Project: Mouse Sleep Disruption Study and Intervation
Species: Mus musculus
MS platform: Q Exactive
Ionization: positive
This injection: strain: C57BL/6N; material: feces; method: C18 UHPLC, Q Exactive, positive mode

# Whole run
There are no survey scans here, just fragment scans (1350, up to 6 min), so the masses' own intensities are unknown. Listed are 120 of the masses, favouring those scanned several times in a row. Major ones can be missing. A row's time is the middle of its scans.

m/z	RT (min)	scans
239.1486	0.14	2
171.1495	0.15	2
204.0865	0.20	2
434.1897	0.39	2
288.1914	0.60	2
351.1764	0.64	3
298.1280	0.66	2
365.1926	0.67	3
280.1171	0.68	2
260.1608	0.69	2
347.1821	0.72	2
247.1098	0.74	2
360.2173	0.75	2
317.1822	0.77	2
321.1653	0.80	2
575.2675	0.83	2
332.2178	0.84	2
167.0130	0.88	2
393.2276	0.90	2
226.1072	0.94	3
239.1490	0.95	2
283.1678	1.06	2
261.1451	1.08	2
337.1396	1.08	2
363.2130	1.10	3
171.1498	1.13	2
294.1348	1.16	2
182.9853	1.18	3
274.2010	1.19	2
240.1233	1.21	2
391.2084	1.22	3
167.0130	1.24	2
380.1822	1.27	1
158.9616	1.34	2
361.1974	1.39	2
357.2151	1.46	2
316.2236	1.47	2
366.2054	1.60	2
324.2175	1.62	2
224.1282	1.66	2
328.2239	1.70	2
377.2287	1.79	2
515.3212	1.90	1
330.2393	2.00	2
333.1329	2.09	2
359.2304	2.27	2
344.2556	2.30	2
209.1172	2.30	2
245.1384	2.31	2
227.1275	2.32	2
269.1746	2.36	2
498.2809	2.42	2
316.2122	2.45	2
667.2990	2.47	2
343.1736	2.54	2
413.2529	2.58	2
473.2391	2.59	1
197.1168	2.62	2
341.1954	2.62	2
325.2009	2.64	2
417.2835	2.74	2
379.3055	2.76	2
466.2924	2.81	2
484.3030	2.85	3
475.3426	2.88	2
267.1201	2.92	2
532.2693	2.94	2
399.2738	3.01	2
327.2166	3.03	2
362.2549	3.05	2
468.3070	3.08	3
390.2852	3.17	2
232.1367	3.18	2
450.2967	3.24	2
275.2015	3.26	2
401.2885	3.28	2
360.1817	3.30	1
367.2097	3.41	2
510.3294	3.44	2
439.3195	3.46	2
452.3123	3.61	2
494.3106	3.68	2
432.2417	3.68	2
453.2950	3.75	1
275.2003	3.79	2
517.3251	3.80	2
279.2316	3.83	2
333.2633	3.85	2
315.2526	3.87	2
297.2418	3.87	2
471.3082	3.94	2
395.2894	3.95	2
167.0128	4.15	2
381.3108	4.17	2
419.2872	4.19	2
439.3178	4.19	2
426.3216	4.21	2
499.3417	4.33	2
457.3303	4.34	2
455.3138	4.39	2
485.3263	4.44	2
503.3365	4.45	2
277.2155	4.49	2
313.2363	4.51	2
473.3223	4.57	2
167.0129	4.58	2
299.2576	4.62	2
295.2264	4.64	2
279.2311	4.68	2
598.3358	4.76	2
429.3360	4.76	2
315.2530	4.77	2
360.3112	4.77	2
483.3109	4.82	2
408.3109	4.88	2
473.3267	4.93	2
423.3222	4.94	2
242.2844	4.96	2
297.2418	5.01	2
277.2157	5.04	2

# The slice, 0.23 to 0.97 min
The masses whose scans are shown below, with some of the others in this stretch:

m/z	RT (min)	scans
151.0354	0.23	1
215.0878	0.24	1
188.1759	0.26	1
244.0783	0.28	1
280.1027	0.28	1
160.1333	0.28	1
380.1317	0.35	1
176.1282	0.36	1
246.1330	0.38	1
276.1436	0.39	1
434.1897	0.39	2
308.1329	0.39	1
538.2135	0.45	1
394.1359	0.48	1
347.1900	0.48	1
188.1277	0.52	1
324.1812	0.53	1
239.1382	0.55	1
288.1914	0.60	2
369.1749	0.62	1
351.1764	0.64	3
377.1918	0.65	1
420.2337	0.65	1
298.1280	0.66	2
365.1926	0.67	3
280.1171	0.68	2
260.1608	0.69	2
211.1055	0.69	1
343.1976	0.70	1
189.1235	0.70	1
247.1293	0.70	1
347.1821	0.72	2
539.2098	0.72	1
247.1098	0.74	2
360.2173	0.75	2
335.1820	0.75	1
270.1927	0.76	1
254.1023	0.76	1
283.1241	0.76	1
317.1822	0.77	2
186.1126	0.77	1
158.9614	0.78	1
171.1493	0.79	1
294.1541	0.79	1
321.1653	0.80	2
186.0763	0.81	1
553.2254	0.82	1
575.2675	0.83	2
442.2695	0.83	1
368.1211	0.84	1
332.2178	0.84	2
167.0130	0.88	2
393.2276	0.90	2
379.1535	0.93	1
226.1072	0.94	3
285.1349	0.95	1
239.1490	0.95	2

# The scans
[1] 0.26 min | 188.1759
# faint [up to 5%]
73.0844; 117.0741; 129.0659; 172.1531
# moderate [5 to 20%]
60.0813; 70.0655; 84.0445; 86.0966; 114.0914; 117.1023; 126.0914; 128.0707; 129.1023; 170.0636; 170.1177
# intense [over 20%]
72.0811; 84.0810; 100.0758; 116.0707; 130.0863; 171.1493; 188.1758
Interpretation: Likely formula C9H21N3O ([M+H]+, ion C9H22N3O+). (p = 0.98).
Ranked candidates for C9H21N3O [M+H]+: N1-Acetylspermidine, CC(=O)NCCCNCCCCN, p=0.23 | none of these, p=0.77
Peaks: 188.1758 C9H22N3O+ precursor | 171.1493 C9H19N2O+ | 129.1023 C6H13N2O+ | 117.1023 C5H13N2O+ | 114.0914 C6H12NO+ | 100.0758 C5H10NO+ | 86.0966 C5H12N+ | 84.0810 C5H10N+ | 84.0445 C4H6NO+ | 72.0811 C4H10N+ | 70.0655 C4H8N+ | 60.0813 C3H10N+

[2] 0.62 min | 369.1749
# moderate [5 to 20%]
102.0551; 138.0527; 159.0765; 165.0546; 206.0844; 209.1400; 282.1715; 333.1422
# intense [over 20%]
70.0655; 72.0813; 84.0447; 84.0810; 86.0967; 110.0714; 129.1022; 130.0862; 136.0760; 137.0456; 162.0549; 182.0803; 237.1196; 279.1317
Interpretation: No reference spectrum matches. No formula scored well. Low-mass fragments fit 159.0765 C6H11N2O3+, 102.0551 C4H8NO2+, 86.0967 C5H12N+, 84.0810 C5H10N+, 84.0447 C4H6NO+, 72.0813 C4H10N+, 70.0655 C4H8N+. Often a marker: 86.0967 (leucine or isoleucine immonium), 84.0810 (lysine or pipecolate immonium), 84.0447 (glutamate or glutamine fragment); isomers are possible.

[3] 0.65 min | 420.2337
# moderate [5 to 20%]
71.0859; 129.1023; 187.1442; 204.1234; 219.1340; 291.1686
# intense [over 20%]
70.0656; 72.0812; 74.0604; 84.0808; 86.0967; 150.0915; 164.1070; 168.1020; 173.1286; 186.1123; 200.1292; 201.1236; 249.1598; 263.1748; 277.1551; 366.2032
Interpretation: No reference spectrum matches. No formula scored well. Precursor loses 3 H2O to 366.2032. Low-mass fragments fit 86.0967 C5H12N+, 84.0808 C5H10N+, 74.0604 C3H8NO+, 72.0812 C4H10N+, 71.0859 C5H11+, 70.0656 C4H8N+. Often a marker: 86.0967 (leucine or isoleucine immonium), 84.0808 (lysine or pipecolate immonium), 70.0656 (proline immonium); isomers are possible.

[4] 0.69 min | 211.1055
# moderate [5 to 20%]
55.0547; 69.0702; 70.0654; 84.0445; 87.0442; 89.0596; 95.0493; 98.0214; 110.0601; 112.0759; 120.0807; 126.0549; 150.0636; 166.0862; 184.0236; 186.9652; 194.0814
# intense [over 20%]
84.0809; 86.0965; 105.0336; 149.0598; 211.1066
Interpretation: Likely formula C8H16N2O3 ([M+Na]+, ion C8H16N2NaO3+). (p = 0.72). Likely class: Carboxylic acids and derivatives. A better scan would help confirm this.
Peaks: 211.1066 C8H16N2NaO3+ precursor | 126.0549 C6H8NO2+ | 120.0807 C8H10N+ | 112.0759 C6H10NO+ | 110.0601 C6H8NO+ | 105.0336 C7H5O+ | 98.0214 C2H5NNaO2+ | 95.0493 C6H7O+ | 89.0596 C4H9O2+ | 87.0442 C4H7O2+ | 86.0965 C5H12N+ | 84.0809 C5H10N+ | 84.0445 C4H6NO+ | 70.0654 C4H8N+ | 69.0702 C5H9+ | 55.0547 C4H7+

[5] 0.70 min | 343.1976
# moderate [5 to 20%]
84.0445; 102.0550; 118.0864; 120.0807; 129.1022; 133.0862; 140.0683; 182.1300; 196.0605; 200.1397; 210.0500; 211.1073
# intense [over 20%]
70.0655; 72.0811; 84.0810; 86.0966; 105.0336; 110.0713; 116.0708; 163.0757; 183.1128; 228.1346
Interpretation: Likely formula C15H26N4O5 ([M+H]+, ion C15H27N4O5+). A better scan would help confirm this. (p = 0.90).
Peaks: 228.1346 C10H18N3O3+ | 211.1073 C10H15N2O3+ | 200.1397 C9H18N3O2+ | 196.0605 C9H10NO4+ | 183.1128 C9H15N2O2+ | 163.0757 C10H11O2+ | 133.0862 C6H13O3+ | 129.1022 C6H13N2O+ | 120.0807 C8H10N+ | 118.0864 C5H12NO2+ | 116.0708 C5H10NO2+ | 110.0713 C5H8N3+ | 105.0336 C7H5O+ | 102.0550 C4H8NO2+ | 86.0966 C5H12N+ | 84.0810 C5H10N+ | 84.0445 C4H6NO+ | 72.0811 C4H10N+ | 70.0655 C4H8N+

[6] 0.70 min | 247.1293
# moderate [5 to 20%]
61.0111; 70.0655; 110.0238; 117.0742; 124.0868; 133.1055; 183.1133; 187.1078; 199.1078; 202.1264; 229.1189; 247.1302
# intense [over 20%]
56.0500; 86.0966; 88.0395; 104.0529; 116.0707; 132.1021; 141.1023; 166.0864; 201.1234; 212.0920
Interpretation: Tentatively Asp-Ile, CCC(C)C(NC(=O)C(N)CC(=O)O)C(=O)O or a related isomer (C10H18N2O5, [M+H]+). (p = 0.63). Likely class: Carboxylic acids and derivatives.
Peaks: 247.1302 C10H19N2O5+ precursor | 229.1189 C10H17N2O4+ | 212.0920 C10H14NO4+ | 201.1234 C9H17N2O3+ | 199.1078 C9H15N2O3+ | 187.1078 C8H15N2O3+ | 183.1133 C9H15N2O2+ | 166.0864 C9H12NO2+ | 141.1023 C7H13N2O+ | 132.1021 C6H14NO2+ | 116.0707 C5H10NO2+ | 110.0238 C5H4NO2+ | 88.0395 C3H6NO2+ | 86.0966 C5H12N+ | 70.0655 C4H8N+ | 56.0500 C3H6N+

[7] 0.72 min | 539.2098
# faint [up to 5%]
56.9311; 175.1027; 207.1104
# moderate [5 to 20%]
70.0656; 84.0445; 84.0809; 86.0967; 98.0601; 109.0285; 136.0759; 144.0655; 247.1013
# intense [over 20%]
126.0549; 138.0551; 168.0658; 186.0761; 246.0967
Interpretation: Likely (DAG)(NAM)-None, CC(=O)NC1C(OC2C(CO)OC(O)C(NC(C)=O)C2OC(C)C(=O)O)OC(COC(C)=O)C(O)C1O or a close isomer (C21H34N2O14, [M+H]+). (p = 0.89). Likely class: Organooxygen compounds.
Ranked candidates for C21H34N2O14 [M+H]+: (DAG)(NAM)-None, CC(=O)NC1C(OC2C(CO)OC(O)C(NC(C)=O)C2OC(C)C(=O)O)OC(COC(C)=O)C(O)C1O, p=0.11 | none of these, p=0.89
Peaks: 246.0967 C10H16NO6+ | 186.0761 C8H12NO4+ | 168.0658 C8H10NO3+ | 144.0655 C6H10NO3+ | 138.0551 C7H8NO2+ | 136.0759 C8H10NO+ | 126.0549 C6H8NO2+ | 109.0285 C6H5O2+ | 98.0601 C5H8NO+ | 86.0967 C5H12N+ | 84.0809 C5H10N+ | 84.0445 C4H6NO+ | 70.0656 C4H8N+

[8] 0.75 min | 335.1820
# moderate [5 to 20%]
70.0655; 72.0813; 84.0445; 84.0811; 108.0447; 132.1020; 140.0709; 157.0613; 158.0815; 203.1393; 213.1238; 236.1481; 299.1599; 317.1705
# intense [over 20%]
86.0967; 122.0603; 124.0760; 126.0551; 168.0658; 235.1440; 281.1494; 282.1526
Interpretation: Likely formula C14H26N2O7 ([M+H]+, ion C14H27N2O7+). (p = 0.70).
Peaks: 317.1705 C14H25N2O6+ | 299.1599 C14H23N2O5+ | 281.1494 C14H21N2O4+ | 235.1440 C13H19N2O2+ | 213.1238 C10H17N2O3+ | 203.1393 C9H19N2O3+ | 168.0658 C8H10NO3+ | 158.0815 C7H12NO3+ | 157.0613 C6H9N2O3+ | 140.0709 C7H10NO2+ | 132.1020 C6H14NO2+ | 126.0551 C6H8NO2+ | 124.0760 C7H10NO+ | 122.0603 C7H8NO+ | 108.0447 C6H6NO+ | 86.0967 C5H12N+ | 84.0811 C5H10N+ | 84.0445 C4H6NO+ | 72.0813 C4H10N+ | 70.0655 C4H8N+

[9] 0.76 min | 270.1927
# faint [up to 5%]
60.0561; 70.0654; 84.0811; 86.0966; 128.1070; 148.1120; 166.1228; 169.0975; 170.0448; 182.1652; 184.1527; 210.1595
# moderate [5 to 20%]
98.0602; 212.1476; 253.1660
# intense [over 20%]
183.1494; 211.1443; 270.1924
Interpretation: Tentatively cyclo(L-Leu-Arg), CC(C)CC1NC(=O)C(CCCNC(=N)N)NC1=O or a related isomer (C12H23N5O2, [M+H]+). (p = 0.51).
Ranked candidates for C12H23N5O2 [M+H]+: cyclo(L-Leu-Arg), CC(C)CC1NC(=O)C(CCCNC(=N)N)NC1=O, p=0.36 | CCC(C)C1NC(=O)C(CCCNC(=N)N)NC1=O (in silico), p=0.08 | none of these, p=0.56
Peaks: 270.1924 C12H24N5O2+ precursor | 253.1660 C12H21N4O2+ | 211.1443 C11H19N2O2+ | 183.1494 C10H19N2O+ | 128.1070 C7H14NO+ | 98.0602 C5H8NO+ | 86.0966 C5H12N+ | 84.0811 C5H10N+

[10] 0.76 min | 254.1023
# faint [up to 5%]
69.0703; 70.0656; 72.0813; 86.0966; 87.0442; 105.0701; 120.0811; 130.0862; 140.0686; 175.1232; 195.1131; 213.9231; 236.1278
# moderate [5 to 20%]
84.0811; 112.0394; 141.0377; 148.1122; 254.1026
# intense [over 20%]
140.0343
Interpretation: Likely formula C12H15NO5 ([M+H]+, ion C12H16NO5+). (p = 0.89).
Peaks: 254.1026 C12H16NO5+ precursor | 148.1122 C10H14N+ | 140.0343 C6H6NO3+ | 112.0394 C5H6NO2+ | 84.0811 C5H10N+ | 69.0703 C5H9+

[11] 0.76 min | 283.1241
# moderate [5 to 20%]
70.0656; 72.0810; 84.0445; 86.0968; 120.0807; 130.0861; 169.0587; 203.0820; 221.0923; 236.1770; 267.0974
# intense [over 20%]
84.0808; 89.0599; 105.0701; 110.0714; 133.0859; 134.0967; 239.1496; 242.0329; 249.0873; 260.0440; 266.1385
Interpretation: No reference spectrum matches. No formula scored well. Low-mass fragments fit 134.0967 C9H12N+, 120.0807 C8H10N+, 105.0701 C8H9+, 86.0968 C5H12N+, 84.0808 C5H10N+, 84.0445 C4H6NO+, 72.0810 C4H10N+, 70.0656 C4H8N+. Often a marker: 86.0968 (leucine or isoleucine immonium), 84.0808 (lysine or pipecolate immonium), 70.0656 (proline immonium); isomers are possible.

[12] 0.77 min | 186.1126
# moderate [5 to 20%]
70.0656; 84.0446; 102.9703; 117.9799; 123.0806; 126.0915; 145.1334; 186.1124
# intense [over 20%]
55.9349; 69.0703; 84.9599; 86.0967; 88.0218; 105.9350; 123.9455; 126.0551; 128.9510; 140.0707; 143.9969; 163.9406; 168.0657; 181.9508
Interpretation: Best ion formula, uncertain: C9H16NO3+. Much of the strong signal is not assigned to this ion.

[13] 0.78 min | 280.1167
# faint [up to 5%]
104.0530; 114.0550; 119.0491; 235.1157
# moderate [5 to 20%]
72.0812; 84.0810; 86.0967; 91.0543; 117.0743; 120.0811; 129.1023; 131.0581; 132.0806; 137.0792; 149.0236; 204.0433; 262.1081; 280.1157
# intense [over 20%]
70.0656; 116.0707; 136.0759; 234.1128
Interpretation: Best ion formula, uncertain: C14H18NO5+. A better scan would help confirm this. (p = 0.86).
Peaks: 280.1157 C14H18NO5+ precursor | 262.1081 C14H16NO4+ | 234.1128 C13H16NO3+ | 149.0236 C8H5O3+ | 136.0759 C8H10NO+ | 132.0806 C9H10N+ | 120.0811 C8H10N+ | 119.0491 C8H7O+ | 116.0707 C5H10NO2+ | 114.0550 C5H8NO2+ | 91.0543 C7H7+ | 86.0967 C5H12N+ | 84.0810 C5H10N+ | 72.0812 C4H10N+ | 70.0656 C4H8N+

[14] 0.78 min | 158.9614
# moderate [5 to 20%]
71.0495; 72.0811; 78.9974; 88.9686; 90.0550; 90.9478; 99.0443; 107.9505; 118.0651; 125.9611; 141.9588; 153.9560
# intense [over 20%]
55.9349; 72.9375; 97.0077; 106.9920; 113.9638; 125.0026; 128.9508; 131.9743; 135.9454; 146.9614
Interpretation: Reads as salt cluster ion. (p = 0.80)

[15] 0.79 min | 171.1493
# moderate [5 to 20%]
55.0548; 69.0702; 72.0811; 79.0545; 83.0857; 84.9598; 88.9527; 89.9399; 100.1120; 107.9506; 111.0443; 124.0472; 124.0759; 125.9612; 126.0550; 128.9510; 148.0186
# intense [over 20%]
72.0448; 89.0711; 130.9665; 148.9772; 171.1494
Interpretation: Likely formula C9H18N2O ([M+H]+, ion C9H19N2O+).

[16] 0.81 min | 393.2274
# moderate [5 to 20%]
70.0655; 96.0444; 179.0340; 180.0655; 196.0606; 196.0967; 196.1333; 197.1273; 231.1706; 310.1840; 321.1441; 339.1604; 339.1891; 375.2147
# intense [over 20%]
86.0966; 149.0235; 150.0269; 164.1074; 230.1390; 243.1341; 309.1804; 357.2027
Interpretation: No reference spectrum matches. No formula scored well. Low-mass fragments fit 164.1074 C10H14NO+, 86.0966 C5H12N+, 70.0655 C4H8N+. Often a marker: 86.0966 (leucine or isoleucine immonium), 70.0655 (proline immonium); isomers are possible.

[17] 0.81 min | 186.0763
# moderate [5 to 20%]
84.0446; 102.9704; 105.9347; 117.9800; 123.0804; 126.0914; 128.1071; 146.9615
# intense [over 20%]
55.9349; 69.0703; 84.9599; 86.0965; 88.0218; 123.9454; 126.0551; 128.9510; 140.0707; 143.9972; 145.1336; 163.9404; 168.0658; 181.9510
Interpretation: Likely formula C8H11NO4 ([M+H]+, ion C8H12NO4+). Much of the strong signal is not assigned to this ion.

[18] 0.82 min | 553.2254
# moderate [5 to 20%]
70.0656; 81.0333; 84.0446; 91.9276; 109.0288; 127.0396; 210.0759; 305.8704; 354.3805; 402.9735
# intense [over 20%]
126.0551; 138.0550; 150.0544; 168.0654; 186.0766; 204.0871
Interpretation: Likely formula C22H36N2O14 ([M+H]+, ion C22H37N2O14+). (p = 0.79). Likely class: Organooxygen compounds.
Ranked candidates for C22H36N2O14 [M+H]+: COC(=O)C(C)OC1C(NC(C)=O)C(O)OC(COC(C)=O)C1OC1OC(CO)C(O)C(O)C1NC(C)=O (in silico), p=0.15 | none of these, p=0.85
Peaks: 210.0759 C10H12NO4+ | 204.0871 C8H14NO5+ | 186.0766 C8H12NO4+ | 168.0654 C8H10NO3+ | 150.0544 C8H8NO2+ | 138.0550 C7H8NO2+ | 127.0396 C6H7O3+ | 126.0551 C6H8NO2+ | 109.0288 C6H5O2+ | 84.0446 C4H6NO+ | 81.0333 C5H5O+ | 70.0656 C4H8N+

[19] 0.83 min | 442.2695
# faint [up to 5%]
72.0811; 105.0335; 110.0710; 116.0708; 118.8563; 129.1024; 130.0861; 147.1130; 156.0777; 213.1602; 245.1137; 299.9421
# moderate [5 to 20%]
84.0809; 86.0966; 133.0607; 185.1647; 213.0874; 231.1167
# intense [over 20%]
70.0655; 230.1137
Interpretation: Best ion formula, uncertain: C25H36N3O4+. This spectrum alone may not be enough to confirm it. (p = 0.79).
Ranked candidates for C25H35N3O4 [M+H]+: O=C(CCc1ccccc1O)NCCCCNCCCNC(=O)CCc1ccccc1O (in silico), p=0.10 | none of these, p=0.90
Peaks: 230.1137 C9H16N3O4+ | 213.0874 C9H13N2O4+ | 185.1647 C10H21N2O+ | 133.0607 C4H9N2O3+ | 86.0966 C5H12N+ | 84.0809 C5H10N+ | 72.0811 C4H10N+ | 70.0655 C4H8N+

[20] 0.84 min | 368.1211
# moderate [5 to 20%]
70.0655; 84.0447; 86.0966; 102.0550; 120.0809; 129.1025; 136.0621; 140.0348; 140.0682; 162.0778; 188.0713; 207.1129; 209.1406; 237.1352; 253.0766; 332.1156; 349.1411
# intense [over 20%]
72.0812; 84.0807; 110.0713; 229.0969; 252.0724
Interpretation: Likely formula C14H17N5O7 ([M+H]+, ion C14H18N5O7+). (p = 0.92). Likely class: Purine nucleosides.
Ranked candidates for C14H17N5O7 [M+H]+: O=C(O)CC(Nc1ncnc2c1ncn2C1CC(O)C(CO)O1)C(=O)O (in silico), p=0.22 | none of these, p=0.78
Peaks: 252.0724 C9H10N5O4+ | 237.1352 C11H17N4O2+ | 229.0969 C13H13N2O2+ | 207.1129 C11H15N2O2+ | 188.0713 C11H10NO2+ | 162.0778 C7H8N5+ | 140.0348 C6H6NO3+ | 136.0621 C5H6N5+ | 129.1025 C6H13N2O+ | 120.0809 C8H10N+ | 110.0713 C5H8N3+ | 102.0550 C4H8NO2+ | 86.0966 C5H12N+ | 84.0807 C5H10N+ | 84.0447 C4H6NO+ | 72.0812 C4H10N+ | 70.0655 C4H8N+

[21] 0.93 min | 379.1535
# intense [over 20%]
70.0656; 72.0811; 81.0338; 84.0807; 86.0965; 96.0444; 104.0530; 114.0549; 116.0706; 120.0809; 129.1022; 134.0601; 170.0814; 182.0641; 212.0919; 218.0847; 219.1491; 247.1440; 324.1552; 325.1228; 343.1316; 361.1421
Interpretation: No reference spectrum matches. Formula candidates: C15H27N2O7S+, score 0.52. Top candidate: [M+H]+ of C15H26N2O7S. Under C15H27N2O7S+: fragment formulas: 361.1421 C15H25N2O6S+, 343.1316 C15H23N2O5S+, 325.1228 C15H21N2O4S+, 247.1440 C14H19N2O2+, 219.1491 C13H19N2O+, 218.0847 C9H16NO3S+, 212.0919 C10H14NO4+, 182.0641 C9H12NOS+, 170.0814 C8H12NO3+, 134.0601 C8H8NO+, 129.1022 C6H13N2O+, 120.0809 C8H10N+, 116.0706 C5H10NO2+, 114.0549 C5H8NO2+, 104.0530 C4H10NS+, 96.0444 C5H6NO+, 86.0965 C5H12N+, 84.0807 C5H10N+, 81.0338 C5H5O+, 72.0811 C4H10N+, 70.0656 C4H8N+. Precursor loses H2O to 361.1421, 2 H2O to 343.1316, 3 H2O to 325.1228.

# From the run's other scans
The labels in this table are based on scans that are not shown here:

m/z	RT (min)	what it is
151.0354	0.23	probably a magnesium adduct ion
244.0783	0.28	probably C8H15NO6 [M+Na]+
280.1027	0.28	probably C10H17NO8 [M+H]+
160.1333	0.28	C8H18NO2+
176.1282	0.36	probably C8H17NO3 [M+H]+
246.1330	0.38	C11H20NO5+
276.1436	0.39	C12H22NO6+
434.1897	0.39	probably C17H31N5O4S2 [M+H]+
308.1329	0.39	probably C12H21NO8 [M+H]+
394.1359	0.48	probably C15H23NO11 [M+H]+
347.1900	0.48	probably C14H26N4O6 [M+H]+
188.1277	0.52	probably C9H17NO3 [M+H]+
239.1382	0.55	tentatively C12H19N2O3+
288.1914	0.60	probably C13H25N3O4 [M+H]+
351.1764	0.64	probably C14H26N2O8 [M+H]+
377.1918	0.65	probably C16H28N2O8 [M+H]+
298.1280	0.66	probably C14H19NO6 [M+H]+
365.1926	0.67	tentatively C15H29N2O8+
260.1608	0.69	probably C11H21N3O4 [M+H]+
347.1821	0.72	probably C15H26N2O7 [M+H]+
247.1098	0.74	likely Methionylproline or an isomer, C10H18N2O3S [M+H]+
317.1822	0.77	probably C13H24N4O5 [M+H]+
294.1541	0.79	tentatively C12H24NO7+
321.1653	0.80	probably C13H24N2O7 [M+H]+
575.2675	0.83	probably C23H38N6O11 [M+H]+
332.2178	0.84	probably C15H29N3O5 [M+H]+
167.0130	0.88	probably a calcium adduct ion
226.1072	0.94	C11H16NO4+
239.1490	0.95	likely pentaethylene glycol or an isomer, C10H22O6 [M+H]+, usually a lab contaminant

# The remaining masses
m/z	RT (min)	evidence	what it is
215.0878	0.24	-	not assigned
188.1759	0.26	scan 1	probably C9H21N3O [M+H]+
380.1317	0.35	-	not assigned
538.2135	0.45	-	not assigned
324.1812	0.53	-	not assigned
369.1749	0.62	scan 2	not assigned
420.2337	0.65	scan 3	not assigned
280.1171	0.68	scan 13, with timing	probably [M+H-H2O]+ of the molecule that gives 298.1280 (C14H19NO6)
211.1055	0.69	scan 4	probably C8H16N2O3 [M+Na]+
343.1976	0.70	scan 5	probably C15H26N4O5 [M+H]+
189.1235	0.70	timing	probably [M+H]+ of the molecule that gives 211.1055 (C8H16N2O3)
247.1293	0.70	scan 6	tentatively Asp-Ile or an isomer, C10H18N2O5 [M+H]+
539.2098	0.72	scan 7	likely (DAG)(NAM)-None or an isomer, C21H34N2O14 [M+H]+
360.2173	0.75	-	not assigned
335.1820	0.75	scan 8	probably C14H26N2O7 [M+H]+
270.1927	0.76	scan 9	tentatively cyclo(L-Leu-Arg) or an isomer, C12H23N5O2 [M+H]+
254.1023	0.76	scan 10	probably C12H15NO5 [M+H]+
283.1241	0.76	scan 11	not assigned
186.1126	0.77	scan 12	tentatively C9H16NO3+ (the spectrum may be mixed)
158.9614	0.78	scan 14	probably a salt cluster ion
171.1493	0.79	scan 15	probably C9H18N2O [M+H]+
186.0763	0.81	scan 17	probably C8H11NO4 [M+H]+ (the spectrum may be mixed)
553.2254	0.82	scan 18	probably C22H36N2O14 [M+H]+
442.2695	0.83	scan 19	tentatively C25H36N3O4+
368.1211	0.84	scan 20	probably C14H17N5O7 [M+H]+
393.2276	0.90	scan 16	not assigned
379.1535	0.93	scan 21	not assigned
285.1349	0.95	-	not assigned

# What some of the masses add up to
- At 0.66 min, 2 masses probably come from one molecule, C14H19NO6: 298.1280 [M+H]+ and 280.1171 [M+H-H2O]+.
- At 0.69 min, 2 masses probably come from one molecule, C8H16N2O3: 211.1055 [M+Na]+ and 189.1235 [M+H]+.